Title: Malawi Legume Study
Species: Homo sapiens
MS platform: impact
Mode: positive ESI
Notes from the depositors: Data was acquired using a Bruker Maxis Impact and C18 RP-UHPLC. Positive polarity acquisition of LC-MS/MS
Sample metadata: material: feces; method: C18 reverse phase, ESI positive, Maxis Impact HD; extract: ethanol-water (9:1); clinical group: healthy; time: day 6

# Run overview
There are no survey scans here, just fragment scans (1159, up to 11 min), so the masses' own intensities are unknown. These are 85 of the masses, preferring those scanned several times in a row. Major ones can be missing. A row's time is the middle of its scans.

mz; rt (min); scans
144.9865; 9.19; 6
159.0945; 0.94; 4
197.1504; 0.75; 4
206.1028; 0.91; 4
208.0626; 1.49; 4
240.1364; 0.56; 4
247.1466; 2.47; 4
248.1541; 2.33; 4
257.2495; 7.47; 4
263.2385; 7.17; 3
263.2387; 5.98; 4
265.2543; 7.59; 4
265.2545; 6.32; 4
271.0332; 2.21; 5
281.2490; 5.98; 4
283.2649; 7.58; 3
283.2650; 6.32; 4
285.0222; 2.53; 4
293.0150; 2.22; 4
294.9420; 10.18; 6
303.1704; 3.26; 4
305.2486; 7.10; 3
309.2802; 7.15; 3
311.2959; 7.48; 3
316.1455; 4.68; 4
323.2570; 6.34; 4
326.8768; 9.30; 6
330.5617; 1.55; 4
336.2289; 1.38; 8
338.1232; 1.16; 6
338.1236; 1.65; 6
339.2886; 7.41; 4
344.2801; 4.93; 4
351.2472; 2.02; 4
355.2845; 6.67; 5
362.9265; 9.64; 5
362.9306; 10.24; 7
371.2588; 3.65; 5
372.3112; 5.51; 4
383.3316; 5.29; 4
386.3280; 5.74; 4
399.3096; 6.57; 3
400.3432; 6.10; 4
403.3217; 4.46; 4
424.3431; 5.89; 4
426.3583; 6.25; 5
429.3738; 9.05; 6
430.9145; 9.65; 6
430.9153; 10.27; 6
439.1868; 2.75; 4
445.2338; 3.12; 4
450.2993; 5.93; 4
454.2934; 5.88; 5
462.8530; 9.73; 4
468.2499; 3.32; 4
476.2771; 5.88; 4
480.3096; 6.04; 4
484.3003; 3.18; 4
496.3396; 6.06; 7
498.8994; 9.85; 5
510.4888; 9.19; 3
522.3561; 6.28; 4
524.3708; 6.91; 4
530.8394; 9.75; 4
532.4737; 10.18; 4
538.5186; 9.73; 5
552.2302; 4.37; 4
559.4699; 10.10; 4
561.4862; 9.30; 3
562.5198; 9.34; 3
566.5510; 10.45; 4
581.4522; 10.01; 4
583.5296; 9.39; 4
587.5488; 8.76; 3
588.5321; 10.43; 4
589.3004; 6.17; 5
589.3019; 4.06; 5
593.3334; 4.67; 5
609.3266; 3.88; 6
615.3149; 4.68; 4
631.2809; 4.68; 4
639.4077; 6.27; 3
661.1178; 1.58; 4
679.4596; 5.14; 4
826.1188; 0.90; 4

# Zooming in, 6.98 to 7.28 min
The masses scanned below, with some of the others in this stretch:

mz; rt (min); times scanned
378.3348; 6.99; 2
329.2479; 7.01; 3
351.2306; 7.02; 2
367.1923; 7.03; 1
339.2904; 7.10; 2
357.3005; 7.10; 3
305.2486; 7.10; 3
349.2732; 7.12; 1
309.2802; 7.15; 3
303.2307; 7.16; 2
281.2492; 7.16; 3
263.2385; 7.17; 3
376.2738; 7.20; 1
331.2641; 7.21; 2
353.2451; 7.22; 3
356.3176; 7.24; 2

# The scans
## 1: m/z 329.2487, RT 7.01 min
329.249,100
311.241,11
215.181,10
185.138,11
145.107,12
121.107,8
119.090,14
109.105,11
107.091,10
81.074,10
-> The ion is C22H33O2+.

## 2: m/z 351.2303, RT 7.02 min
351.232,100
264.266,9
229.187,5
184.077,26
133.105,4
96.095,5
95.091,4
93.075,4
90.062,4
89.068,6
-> The ion is C22H32NaO2+. Another ion of the same compound would help confirm this.

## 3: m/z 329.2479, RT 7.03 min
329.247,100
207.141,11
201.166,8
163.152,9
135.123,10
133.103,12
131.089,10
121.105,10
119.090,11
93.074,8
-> The ion is C22H33O2+.

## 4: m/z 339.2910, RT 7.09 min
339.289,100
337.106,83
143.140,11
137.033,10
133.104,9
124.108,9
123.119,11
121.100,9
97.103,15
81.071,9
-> The ion is C21H39O3+. A better scan would help confirm this.

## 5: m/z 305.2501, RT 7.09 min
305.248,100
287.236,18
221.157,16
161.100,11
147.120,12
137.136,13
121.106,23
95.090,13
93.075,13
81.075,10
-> Tentative composition C20H33O2+. Some main peaks are unassigned, so the spectrum may be mixed.

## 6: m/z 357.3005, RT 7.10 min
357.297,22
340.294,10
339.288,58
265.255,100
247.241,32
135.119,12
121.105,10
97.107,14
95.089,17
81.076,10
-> The ion is C21H41O4+. A better scan would help confirm this. Some main peaks are unassigned, so the spectrum may be mixed.

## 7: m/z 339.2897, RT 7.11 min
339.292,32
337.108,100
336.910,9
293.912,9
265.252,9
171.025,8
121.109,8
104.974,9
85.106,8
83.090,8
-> The ion is C21H39O3+. A better scan would help confirm this. Some main peaks are unassigned, so the spectrum may be mixed.

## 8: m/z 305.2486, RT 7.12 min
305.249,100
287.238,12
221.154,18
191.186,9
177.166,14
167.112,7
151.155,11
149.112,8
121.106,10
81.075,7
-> Tentatively the lipid FA 20:4 (C20H32O2, [M+H]+).

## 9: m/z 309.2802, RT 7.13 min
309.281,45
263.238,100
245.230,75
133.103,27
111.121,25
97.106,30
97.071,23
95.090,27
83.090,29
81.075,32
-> The ion is C20H37O2+. A better scan would help confirm this. Some main peaks are unassigned, so the spectrum may be mixed.

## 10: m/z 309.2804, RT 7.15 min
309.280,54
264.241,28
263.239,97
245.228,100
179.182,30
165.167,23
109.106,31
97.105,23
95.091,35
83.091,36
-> The ion is C20H37O2+. A better scan would help confirm this. Some main peaks are unassigned, so the spectrum may be mixed.

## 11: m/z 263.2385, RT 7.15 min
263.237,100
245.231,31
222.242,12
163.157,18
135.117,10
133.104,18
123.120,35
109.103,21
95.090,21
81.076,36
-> Tentative composition C18H31O+. Some main peaks are unassigned, so the spectrum may be mixed.

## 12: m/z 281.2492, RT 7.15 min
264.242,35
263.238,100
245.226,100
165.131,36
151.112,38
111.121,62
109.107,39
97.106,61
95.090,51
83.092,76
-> The ion is C18H33O2+. A better scan would help confirm this. Some main peaks are unassigned, so the spectrum may be mixed.

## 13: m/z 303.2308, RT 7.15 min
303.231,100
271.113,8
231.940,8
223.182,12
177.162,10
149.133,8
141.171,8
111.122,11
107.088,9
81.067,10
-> The ion is C18H32NaO2+. Another ion of the same compound would help confirm this.

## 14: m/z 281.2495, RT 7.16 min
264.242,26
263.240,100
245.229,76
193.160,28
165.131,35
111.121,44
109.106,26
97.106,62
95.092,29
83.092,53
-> The ion is C18H33O2+. A better scan would help confirm this. Some main peaks are unassigned, so the spectrum may be mixed.

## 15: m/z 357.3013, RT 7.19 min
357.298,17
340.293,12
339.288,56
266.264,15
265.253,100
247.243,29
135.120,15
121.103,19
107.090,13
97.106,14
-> Ion C21H41O4+, likely [M+H]+ of C21H40O4; structure open. Confidence 0.96. Class: Glycerolipids.
Peak assignments: 357.298 precursor; 339.288 C21H39O3+ (loss of H2O); 265.253 C18H33O+ (loss of C3H8O3); 247.243 C18H31+

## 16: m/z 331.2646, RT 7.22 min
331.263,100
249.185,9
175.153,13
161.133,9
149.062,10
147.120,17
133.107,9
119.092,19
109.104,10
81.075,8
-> Tentative composition C22H35O2+.

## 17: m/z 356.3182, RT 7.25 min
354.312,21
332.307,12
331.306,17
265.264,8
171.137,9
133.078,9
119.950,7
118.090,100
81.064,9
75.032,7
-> Tentative composition C21H42NO3+. Some main peaks are unassigned, so the spectrum may be mixed.

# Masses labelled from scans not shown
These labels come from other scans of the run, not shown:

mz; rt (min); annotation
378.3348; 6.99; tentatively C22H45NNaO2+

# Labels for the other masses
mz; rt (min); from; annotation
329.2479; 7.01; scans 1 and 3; probably C22H33O2+
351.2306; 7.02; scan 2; probably C22H32NaO2+
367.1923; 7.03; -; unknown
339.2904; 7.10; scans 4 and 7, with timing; probably [M+H-H2O]+ of the molecule that gives 357.3005 (C21H40O4)
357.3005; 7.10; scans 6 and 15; probably C21H40O4 [M+H]+
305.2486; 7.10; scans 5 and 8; tentatively FA 20:4, C20H32O2 [M+H]+
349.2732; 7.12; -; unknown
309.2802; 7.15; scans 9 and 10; probably C20H37O2+ (the spectrum may be mixed)
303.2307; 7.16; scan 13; probably C18H32NaO2+
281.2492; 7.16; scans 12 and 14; probably C18H33O2+ (the spectrum may be mixed)
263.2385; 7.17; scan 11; tentatively C18H31O+ (the spectrum may be mixed)
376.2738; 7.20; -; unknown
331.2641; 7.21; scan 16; tentatively C22H35O2+
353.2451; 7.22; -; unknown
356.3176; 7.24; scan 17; tentatively C21H42NO3+ (the spectrum may be mixed)

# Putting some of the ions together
- At 7.10 min, 2 masses probably come from one molecule, C21H40O4: 357.3005 [M+H]+ and 339.2904 [M+H-H2O]+.